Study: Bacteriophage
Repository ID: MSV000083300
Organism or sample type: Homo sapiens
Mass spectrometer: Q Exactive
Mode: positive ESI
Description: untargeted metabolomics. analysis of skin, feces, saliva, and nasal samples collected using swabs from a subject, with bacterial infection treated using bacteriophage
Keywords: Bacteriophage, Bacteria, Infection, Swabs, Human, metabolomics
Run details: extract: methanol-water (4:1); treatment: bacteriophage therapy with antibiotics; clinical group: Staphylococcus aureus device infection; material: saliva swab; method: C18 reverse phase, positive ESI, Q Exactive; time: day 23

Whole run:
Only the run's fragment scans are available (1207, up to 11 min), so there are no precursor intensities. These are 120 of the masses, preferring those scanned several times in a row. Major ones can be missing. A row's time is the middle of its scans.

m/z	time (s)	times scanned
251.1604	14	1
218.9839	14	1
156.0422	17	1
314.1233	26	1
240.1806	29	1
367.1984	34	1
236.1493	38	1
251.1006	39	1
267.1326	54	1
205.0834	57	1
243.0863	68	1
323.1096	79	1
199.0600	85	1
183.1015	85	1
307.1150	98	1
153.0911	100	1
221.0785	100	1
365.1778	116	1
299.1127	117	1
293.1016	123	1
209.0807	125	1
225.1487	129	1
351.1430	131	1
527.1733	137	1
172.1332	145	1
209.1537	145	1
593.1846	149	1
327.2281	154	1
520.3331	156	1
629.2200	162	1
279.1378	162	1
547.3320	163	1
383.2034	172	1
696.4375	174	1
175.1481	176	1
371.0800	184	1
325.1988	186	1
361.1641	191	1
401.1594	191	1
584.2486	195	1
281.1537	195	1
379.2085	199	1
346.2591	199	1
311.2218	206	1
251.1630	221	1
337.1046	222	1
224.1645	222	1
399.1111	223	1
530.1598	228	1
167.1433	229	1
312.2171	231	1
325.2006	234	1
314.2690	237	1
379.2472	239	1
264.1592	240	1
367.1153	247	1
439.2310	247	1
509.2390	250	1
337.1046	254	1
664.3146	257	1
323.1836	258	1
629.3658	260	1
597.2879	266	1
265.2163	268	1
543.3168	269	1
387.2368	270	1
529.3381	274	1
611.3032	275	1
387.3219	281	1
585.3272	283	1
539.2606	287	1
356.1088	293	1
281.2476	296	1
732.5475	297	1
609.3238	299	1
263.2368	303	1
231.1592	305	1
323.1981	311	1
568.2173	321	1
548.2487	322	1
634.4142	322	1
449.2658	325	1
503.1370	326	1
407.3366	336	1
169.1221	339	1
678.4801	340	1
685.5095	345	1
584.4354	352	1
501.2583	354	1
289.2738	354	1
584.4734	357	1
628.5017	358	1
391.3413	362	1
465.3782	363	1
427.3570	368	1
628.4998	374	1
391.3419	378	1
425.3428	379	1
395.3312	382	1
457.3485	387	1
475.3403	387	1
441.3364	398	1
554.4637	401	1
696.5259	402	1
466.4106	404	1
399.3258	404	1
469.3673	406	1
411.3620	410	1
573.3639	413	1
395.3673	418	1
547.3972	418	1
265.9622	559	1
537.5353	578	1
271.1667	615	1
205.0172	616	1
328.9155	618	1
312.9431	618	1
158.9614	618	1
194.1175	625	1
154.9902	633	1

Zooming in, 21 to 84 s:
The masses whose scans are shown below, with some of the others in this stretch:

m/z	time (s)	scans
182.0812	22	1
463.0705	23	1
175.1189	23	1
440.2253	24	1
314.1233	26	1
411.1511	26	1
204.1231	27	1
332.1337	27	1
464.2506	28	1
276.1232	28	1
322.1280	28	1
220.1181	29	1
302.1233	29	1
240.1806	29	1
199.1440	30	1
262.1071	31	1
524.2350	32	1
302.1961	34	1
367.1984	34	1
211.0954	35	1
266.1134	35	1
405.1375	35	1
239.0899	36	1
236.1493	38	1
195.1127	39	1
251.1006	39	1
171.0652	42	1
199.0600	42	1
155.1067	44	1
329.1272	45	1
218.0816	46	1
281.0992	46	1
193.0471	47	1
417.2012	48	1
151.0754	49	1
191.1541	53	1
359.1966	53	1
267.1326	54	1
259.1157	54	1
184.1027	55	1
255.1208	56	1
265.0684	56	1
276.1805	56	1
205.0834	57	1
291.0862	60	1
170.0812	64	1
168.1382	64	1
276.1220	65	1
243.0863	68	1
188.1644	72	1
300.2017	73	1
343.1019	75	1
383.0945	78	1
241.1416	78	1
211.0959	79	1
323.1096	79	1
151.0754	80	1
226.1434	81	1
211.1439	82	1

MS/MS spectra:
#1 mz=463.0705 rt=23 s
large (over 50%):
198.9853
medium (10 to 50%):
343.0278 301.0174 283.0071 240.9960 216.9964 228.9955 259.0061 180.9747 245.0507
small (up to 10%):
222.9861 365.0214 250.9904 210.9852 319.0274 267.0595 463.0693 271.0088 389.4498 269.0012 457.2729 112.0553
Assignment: Losses from the precursor: C6H10O5 to 301.0174, C6H12O6 to 283.0071. No confident formula. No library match.

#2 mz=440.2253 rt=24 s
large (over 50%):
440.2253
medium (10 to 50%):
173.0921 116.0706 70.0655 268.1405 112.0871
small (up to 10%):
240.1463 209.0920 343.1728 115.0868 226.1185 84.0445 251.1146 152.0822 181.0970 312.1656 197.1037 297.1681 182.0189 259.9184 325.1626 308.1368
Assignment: C18H30N7O6+; most likely C18H29N7O6 as [M+H]+. No structure assigned. Estimated probability 0.99.
Candidates for C18H29N7O6 [M+H]+, with the chance of each:
  N=C(N)NCCCC(NC(=O)C1CCC(=O)N1)C(=O)NCC(=O)N1CCCC1C(=O)O (in silico) (21%)
  not listed (79%)
Peak formulas, by exact mass:
  440.2253 = C18H30N7O6+ (precursor)
  343.1728 = C13H23N6O5+ (C5H7NO lost)
  297.1681 = C12H21N6O3+
  268.1405 = C11H18N5O3+
  251.1146 = C11H15N4O3+
  240.1463 = C10H18N5O2+
  226.1185 = C10H16N3O3+
  209.0920 = C10H13N2O3+
  197.1037 = C8H13N4O2+
  182.0189 = C6H4N3O4+
  181.0970 = C9H13N2O2+
  173.0921 = C7H13N2O3+
  152.0822 = C7H10N3O+
  116.0706 = C5H10NO2+
  115.0868 = C5H11N2O+
  112.0871 = C5H10N3+
  84.0445 = C4H6NO+
  70.0655 = C4H8N+

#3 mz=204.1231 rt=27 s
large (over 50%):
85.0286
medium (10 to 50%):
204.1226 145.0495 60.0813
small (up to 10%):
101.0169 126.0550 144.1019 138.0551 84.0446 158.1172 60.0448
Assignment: The ion is C9H18NO4+. Estimated probability 1.00. Likely class: Carboxylic acids and derivatives.
Peak formulas, by exact mass:
  204.1226 = C9H18NO4+ (precursor)
  145.0495 = C6H9O4+ (C3H9N lost)
  144.1019 = C7H14NO2+ (C2H4O2 lost)
  138.0551 = C7H8NO2+
  126.0550 = C6H8NO2+
  85.0286 = C4H5O2+
  84.0446 = C4H6NO+
  60.0813 = C3H10N+

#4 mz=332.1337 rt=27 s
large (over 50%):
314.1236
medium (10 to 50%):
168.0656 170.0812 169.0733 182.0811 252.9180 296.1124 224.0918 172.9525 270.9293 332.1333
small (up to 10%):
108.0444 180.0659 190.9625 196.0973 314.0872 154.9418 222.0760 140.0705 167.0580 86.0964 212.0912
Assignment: C14H22NO8+; most likely C14H21NO8 as [M+H]+. No structure assigned. Estimated probability 0.98.
Peak formulas, by exact mass:
  332.1333 = C14H22NO8+ (precursor)
  314.1236 = C14H20NO7+ (H2O lost)
  296.1124 = C14H18NO6+ (2 H2O lost)
  224.0918 = C11H14NO4+
  222.0760 = C11H12NO4+
  196.0973 = C10H14NO3+
  182.0811 = C9H12NO3+
  180.0659 = C9H10NO3+
  170.0812 = C8H12NO3+
  169.0733 = C8H11NO3+•
  168.0656 = C8H10NO3+
  140.0705 = C7H10NO2+
  108.0444 = C6H6NO+

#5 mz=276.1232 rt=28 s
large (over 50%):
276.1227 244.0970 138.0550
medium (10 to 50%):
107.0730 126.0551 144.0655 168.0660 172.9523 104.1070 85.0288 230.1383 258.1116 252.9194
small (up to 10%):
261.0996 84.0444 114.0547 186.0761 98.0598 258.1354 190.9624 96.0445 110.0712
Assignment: The ion is C15H18NO4+. Estimated probability 0.99.
Peak formulas, by exact mass:
  276.1227 = C15H18NO4+ (precursor)
  258.1116 = C15H16NO3+ (H2O lost)
  244.0970 = C14H14NO3+ (CH4O lost)
  186.0761 = C8H12NO4+ (C7H6 lost)
  168.0660 = C8H10NO3+
  144.0655 = C6H10NO3+
  138.0550 = C7H8NO2+
  126.0551 = C6H8NO2+
  114.0547 = C5H8NO2+
  107.0730 = C7H9N+•
  98.0598 = C5H8NO+
  96.0445 = C5H6NO+
  85.0288 = C4H5O2+
  84.0444 = C4H6NO+

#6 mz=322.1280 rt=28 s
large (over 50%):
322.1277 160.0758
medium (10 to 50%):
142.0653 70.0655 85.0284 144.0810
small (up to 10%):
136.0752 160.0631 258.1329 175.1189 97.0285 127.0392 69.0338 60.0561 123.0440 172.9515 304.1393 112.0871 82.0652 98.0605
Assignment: C16H20NO6+; most likely C16H19NO6 as [M+H]+. No structure assigned. Estimated probability 0.88.
Peak formulas, by exact mass:
  322.1277 = C16H20NO6+ (precursor)
  160.0758 = C10H10NO+
  144.0810 = C10H10N+
  142.0653 = C10H8N+
  136.0752 = C8H10NO+
  127.0392 = C6H7O3+
  123.0440 = C7H7O2+
  98.0605 = C5H8NO+
  97.0285 = C5H5O2+
  85.0284 = C4H5O2+
  82.0652 = C5H8N+
  70.0655 = C4H8N+
  69.0338 = C4H5O+

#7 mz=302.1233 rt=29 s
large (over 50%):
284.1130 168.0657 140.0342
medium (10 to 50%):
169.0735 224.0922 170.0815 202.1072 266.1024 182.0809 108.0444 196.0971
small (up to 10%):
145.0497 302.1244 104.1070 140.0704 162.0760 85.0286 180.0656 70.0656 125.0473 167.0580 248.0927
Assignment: C13H20NO7+; most likely C13H19NO7 as [M+H]+. No structure assigned. Estimated probability 0.91.
Peak formulas, by exact mass:
  302.1244 = C13H20NO7+ (precursor)
  284.1130 = C13H18NO6+ (H2O lost)
  266.1024 = C13H16NO5+ (2 H2O lost)
  224.0922 = C11H14NO4+ (C2H6O3 lost)
  202.1072 = C9H16NO4+
  196.0971 = C10H14NO3+
  182.0809 = C9H12NO3+
  180.0656 = C9H10NO3+
  170.0815 = C8H12NO3+
  169.0735 = C8H11NO3+•
  168.0657 = C8H10NO3+
  162.0760 = C6H12NO4+
  145.0497 = C6H9O4+
  140.0704 = C7H10NO2+
  140.0342 = C6H6NO3+
  108.0444 = C6H6NO+
  104.1070 = C5H14NO+
  85.0286 = C4H5O2+
  70.0656 = C4H8N+

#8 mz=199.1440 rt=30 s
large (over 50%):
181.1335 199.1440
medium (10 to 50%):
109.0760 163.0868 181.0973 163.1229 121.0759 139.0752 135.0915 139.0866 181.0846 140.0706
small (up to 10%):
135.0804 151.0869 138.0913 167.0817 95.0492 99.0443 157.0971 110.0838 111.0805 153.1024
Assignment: C10H19N2O2+; most likely C10H18N2O2 as [M+H]+. No structure assigned. Estimated probability 0.77.
Peak formulas, by exact mass:
  199.1440 = C10H19N2O2+ (precursor)
  181.1335 = C10H17N2O+ (H2O lost)
  163.1229 = C10H15N2+ (2 H2O lost)
  157.0971 = C7H13N2O2+ (C3H6 lost)
  153.1024 = C8H13N2O+ (C2H6O lost)
  151.0869 = C8H11N2O+
  140.0706 = C7H10NO2+ (C3H9N lost)
  139.0866 = C7H11N2O+ (C3H8O lost)
  139.0752 = C8H11O2+ (C2H8N2 lost)
  138.0913 = C8H12NO+ (C2H7NO lost)
  135.0915 = C8H11N2+
  135.0804 = C9H11O+
  121.0759 = C7H9N2+
  109.0760 = C6H9N2+ (C4H10O2 lost)
  99.0443 = C5H7O2+
  95.0492 = C6H7O+

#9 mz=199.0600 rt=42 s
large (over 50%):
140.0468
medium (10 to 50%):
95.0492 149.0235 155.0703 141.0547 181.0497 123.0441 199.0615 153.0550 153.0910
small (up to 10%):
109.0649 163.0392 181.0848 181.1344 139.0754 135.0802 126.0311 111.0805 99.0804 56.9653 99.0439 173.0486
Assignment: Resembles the [M+H]+ spectrum of 4-O-methylgallic acid (COc1c(O)cc(C(=O)O)cc1O, m/z 185.0444); the precursor differs by +CH2. 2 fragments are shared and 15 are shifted. Formula C9H10O5, [M+H]+. The link is tentative.
Peak formulas, by exact mass:
  199.0615 = C9H11O5+ (precursor)
  181.0497 = C9H9O4+ (H2O lost)
  155.0703 = C8H11O3+ (CO2 lost)
  153.0550 = C8H9O3+ (CH2O2 lost)
  149.0235 = C8H5O3+
  141.0547 = C7H9O3+ (C2H2O2 lost)
  140.0468 = C7H8O3+•
  123.0441 = C7H7O2+ (C2H4O3 lost)
  109.0649 = C7H9O+ (C2H2O4 lost)
  95.0492 = C6H7O+

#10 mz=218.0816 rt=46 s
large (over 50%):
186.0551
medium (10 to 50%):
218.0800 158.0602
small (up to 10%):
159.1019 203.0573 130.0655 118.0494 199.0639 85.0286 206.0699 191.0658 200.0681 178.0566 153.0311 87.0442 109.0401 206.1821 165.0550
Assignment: The ion is C12H12NO3+. Estimated probability 1.00.
Peak formulas, by exact mass:
  218.0800 = C12H12NO3+ (precursor)
  186.0551 = C11H8NO2+ (CH4O lost)
  158.0602 = C10H8NO+ (C2H4O2 lost)
  130.0655 = C9H8N+ (C3H4O3 lost)
  118.0494 = C4H8NO3+

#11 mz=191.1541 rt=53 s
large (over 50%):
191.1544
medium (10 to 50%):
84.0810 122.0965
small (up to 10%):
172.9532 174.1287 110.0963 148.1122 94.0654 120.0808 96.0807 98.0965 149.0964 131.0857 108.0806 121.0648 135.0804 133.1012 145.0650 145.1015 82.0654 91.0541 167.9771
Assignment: The ion is C12H19N2+. Estimated probability 0.99.
Peak formulas, by exact mass:
  191.1544 = C12H19N2+ (precursor)
  174.1287 = C12H16N+ (NH3 lost)
  148.1122 = C10H14N+ (C2H5N lost)
  131.0857 = C10H11+ (C2H8N2 lost)
  122.0965 = C8H12N+ (C4H7N lost)
  120.0808 = C8H10N+ (C4H9N lost)
  110.0963 = C7H12N+ (C5H7N lost)
  108.0806 = C7H10N+ (C5H9N lost)
  98.0965 = C6H12N+ (C6H7N lost)
  96.0807 = C6H10N+ (C6H9N lost)
  94.0654 = C6H8N+ (C6H11N lost)
  84.0810 = C5H10N+

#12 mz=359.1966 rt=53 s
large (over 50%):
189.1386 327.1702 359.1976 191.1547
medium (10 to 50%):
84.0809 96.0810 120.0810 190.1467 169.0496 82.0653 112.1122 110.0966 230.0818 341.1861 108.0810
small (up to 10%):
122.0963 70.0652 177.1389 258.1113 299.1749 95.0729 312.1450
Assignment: C20H27N2O4+; most likely C20H26N2O4 as [M+H]+. No structure assigned. Estimated probability 0.70.
Peak formulas, by exact mass:
  359.1976 = C20H27N2O4+ (precursor)
  341.1861 = C20H25N2O3+ (H2O lost)
  327.1702 = C19H23N2O3+ (CH4O lost)
  299.1749 = C18H23N2O2+ (C2H4O2 lost)
  230.0818 = C13H12NO3+
  191.1547 = C12H19N2+
  190.1467 = C12H18N2+•
  189.1386 = C12H17N2+
  177.1389 = C11H17N2+
  169.0496 = C8H9O4+
  122.0963 = C8H12N+
  120.0810 = C8H10N+
  112.1122 = C7H14N+
  110.0966 = C7H12N+
  108.0810 = C7H10N+
  96.0810 = C6H10N+
  84.0809 = C5H10N+
  82.0653 = C5H8N+
  70.0652 = C4H8N+

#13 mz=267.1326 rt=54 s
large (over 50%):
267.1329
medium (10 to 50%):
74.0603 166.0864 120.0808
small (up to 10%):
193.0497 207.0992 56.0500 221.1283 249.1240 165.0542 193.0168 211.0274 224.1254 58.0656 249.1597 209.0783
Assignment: H-Thr-Phe-OH, CC(O)C(N)C(=O)NC(Cc1ccccc1)C(=O)O or a close isomer (C13H18N2O4, [M+H]+). Estimated probability 0.91. Likely class: Carboxylic acids and derivatives.
Peak formulas, by exact mass:
  267.1329 = C13H19N2O4+ (precursor)
  249.1240 = C13H17N2O3+ (H2O lost)
  221.1283 = C12H17N2O2+ (CH2O2 lost)
  193.0497 = C10H9O4+ (C3H10N2 lost)
  166.0864 = C9H12NO2+
  120.0808 = C8H10N+
  74.0603 = C3H8NO+
  56.0500 = C3H6N+

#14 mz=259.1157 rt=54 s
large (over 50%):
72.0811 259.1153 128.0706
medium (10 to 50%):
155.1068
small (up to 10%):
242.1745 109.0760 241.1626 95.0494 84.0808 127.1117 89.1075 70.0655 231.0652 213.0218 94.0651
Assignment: Fragments with one fitting formula: 128.0706 C6H10NO2+, 109.0760 C6H9N2+, 72.0811 C4H10N+. No confident formula. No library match.

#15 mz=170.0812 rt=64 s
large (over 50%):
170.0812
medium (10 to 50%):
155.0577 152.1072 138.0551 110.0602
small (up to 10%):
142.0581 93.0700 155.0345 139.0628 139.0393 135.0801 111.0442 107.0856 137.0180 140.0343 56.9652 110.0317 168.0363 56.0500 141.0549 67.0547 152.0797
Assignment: C8H12NO3+; most likely C8H11NO3 as [M+H]+. No structure assigned. Estimated probability 0.88.
Peak formulas, by exact mass:
  170.0812 = C8H12NO3+ (precursor)
  155.0577 = C7H9NO3+•
  141.0549 = C7H9O3+ (CH3N lost)
  140.0343 = C6H6NO3+ (C2H6 lost)
  139.0628 = C7H9NO2+•
  139.0393 = C7H7O3+ (CH5N lost)
  138.0551 = C7H8NO2+ (CH4O lost)
  111.0442 = C6H7O2+ (C2H5NO lost)
  110.0602 = C6H8NO+ (C2H4O2 lost)
  93.0700 = C7H9+ (CH3NO3 lost)
  67.0547 = C5H7+
  56.0500 = C3H6N+

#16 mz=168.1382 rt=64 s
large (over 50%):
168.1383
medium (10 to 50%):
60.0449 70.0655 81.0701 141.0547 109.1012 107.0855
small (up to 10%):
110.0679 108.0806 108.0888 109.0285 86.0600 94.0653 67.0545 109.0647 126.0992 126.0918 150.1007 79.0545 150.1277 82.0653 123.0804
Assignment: The ion is C10H18NO+. Estimated probability 0.98.
Peak formulas, by exact mass:
  168.1383 = C10H18NO+ (precursor)
  150.1277 = C10H16N+ (H2O lost)
  126.0918 = C7H12NO+ (C3H6 lost)
  123.0804 = C8H11O+ (C2H7N lost)
  109.1012 = C8H13+ (C2H5NO lost)
  109.0647 = C7H9O+ (C3H9N lost)
  108.0806 = C7H10N+ (C3H8O lost)
  107.0855 = C8H11+ (C2H7NO lost)
  94.0653 = C6H8N+ (C4H10O lost)
  86.0600 = C4H8NO+ (C6H10 lost)
  82.0653 = C5H8N+ (C5H10O lost)
  81.0701 = C6H9+ (C4H9NO lost)
  79.0545 = C6H7+ (C4H11NO lost)
  70.0655 = C4H8N+ (C6H10O lost)
  67.0545 = C5H7+
  60.0449 = C2H6NO+

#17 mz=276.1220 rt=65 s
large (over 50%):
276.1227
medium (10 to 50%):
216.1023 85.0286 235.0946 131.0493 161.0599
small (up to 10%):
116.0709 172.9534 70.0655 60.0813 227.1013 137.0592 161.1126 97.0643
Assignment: Fragments with one fitting formula: 116.0709 C5H10NO2+, 85.0286 C4H5O2+, 70.0655 C4H8N+, 60.0813 C3H10N+. Commonly read as 85.0286 (the acylcarnitine marker), 70.0655 (proline immonium), though other structures fit. No confident formula. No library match.

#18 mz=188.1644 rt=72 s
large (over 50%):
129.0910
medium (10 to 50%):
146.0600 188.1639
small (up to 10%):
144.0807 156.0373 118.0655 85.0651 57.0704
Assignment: C10H22NO2+; most likely C10H22NO2 as [M]+. No structure assigned. Estimated probability 0.89. Likely class: Organonitrogen compounds.
Candidates for C10H22NO2 [M]+, with the chance of each:
  trimethyl(2-pentanoyloxyethyl)azanium, CCCCC(=O)OCC[N+](C)(C)C (19%)
  trimethyl-[2-(3-methylbutanoyloxy)ethyl]azanium, CC(C)CC(=O)OCC[N+](C)(C)C (16%)
  not listed (65%)
Peak formulas, by exact mass:
  188.1639 = C10H22NO2+ (precursor)
  129.0910 = C7H13O2+ (C3H9N lost)

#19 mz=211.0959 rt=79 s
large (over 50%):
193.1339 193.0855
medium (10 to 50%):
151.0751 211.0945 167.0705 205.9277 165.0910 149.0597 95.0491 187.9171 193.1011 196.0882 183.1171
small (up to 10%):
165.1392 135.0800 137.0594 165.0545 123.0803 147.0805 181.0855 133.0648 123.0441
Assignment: Tentative composition C11H15O4+. This scan alone may not settle the call.

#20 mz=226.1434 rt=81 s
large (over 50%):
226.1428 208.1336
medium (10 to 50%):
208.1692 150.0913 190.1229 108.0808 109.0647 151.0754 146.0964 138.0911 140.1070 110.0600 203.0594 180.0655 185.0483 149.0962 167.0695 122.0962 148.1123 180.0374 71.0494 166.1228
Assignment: Tentative composition C12H20NO3+. Estimated probability 0.70.
Peak formulas, by exact mass:
  226.1428 = C12H20NO3+ (precursor)
  208.1336 = C12H18NO2+ (H2O lost)
  190.1229 = C12H16NO+ (2 H2O lost)
  167.0695 = C9H11O3+ (C3H9N lost)
  166.1228 = C10H16NO+ (C2H4O2 lost)
  151.0754 = C9H11O2+ (C3H9NO lost)
  150.0913 = C9H12NO+ (C3H8O2 lost)
  149.0962 = C10H13O+ (C2H7NO2 lost)
  148.1123 = C10H14N+ (C2H6O3 lost)
  146.0964 = C10H12N+
  140.1070 = C8H14NO+ (C4H6O2 lost)
  138.0911 = C8H12NO+ (C4H8O2 lost)
  122.0962 = C8H12N+
  110.0600 = C6H8NO+
  109.0647 = C7H9O+
  108.0808 = C7H10N+
  71.0494 = C4H7O+

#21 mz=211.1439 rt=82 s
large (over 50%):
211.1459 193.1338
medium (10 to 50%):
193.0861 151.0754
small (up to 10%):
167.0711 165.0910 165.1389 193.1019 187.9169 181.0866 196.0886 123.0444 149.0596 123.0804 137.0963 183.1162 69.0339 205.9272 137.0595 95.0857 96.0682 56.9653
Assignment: Losses from the precursor: H2O to 193.1338. Fragments with one fitting formula: 165.1389 C10H17N2+, 123.0804 C8H11O+, 123.0444 C7H7O2+. No confident formula. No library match.

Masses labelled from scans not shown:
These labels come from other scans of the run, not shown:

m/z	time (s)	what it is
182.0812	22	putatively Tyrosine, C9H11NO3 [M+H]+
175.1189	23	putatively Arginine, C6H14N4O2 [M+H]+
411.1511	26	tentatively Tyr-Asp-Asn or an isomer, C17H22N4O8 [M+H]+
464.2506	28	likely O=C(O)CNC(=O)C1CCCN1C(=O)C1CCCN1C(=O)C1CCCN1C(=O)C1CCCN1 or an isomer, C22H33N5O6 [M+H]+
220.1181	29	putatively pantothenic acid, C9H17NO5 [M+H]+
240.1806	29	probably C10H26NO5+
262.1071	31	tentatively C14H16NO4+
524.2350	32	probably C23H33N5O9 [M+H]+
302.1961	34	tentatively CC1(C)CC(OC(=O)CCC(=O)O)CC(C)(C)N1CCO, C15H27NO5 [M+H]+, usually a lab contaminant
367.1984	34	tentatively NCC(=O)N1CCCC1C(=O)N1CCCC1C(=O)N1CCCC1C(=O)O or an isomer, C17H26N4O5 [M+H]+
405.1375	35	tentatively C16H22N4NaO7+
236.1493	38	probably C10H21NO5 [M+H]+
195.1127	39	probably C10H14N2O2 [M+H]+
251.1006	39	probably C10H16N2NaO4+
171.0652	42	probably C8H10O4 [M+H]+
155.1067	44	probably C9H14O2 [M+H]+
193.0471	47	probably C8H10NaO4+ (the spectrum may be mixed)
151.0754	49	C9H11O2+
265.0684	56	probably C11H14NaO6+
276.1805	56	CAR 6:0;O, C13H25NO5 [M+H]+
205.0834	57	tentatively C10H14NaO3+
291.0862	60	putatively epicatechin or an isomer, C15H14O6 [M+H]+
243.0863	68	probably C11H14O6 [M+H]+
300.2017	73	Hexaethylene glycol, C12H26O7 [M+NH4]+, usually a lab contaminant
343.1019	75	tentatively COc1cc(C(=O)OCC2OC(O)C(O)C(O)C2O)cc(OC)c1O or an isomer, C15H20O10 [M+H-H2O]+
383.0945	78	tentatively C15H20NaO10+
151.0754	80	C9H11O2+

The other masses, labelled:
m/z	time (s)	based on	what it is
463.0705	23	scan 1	unknown
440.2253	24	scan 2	probably C18H29N7O6 [M+H]+
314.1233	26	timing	probably [M+H-H2O]+ of the molecule that gives 332.1337 (C14H21NO8)
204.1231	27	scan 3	C9H18NO4+
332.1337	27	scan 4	probably C14H21NO8 [M+H]+
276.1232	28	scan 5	C15H18NO4+
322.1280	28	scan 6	probably C16H19NO6 [M+H]+
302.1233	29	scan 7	probably C13H19NO7 [M+H]+
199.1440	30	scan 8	probably C10H18N2O2 [M+H]+
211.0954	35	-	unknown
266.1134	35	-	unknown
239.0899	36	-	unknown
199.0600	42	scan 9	probably C9H10O5 [M+H]+
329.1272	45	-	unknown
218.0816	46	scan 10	C12H12NO3+
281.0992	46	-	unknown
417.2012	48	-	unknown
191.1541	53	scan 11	C12H19N2+
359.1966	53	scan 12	probably C20H26N2O4 [M+H]+
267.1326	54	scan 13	H-Thr-Phe-OH or an isomer, C13H18N2O4 [M+H]+
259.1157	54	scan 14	unknown
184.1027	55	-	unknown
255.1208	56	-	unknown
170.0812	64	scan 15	probably C8H11NO3 [M+H]+
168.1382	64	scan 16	C10H18NO+
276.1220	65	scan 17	unknown
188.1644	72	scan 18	probably C10H22NO2 [M]+
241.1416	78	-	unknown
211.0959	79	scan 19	tentatively C11H15O4+
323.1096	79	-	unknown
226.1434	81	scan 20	tentatively C12H20NO3+
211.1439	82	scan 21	unknown

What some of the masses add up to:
- At 27 s, 2 masses probably come from one molecule, C14H21NO8: 332.1337 [M+H]+ and 314.1233 [M+H-H2O]+.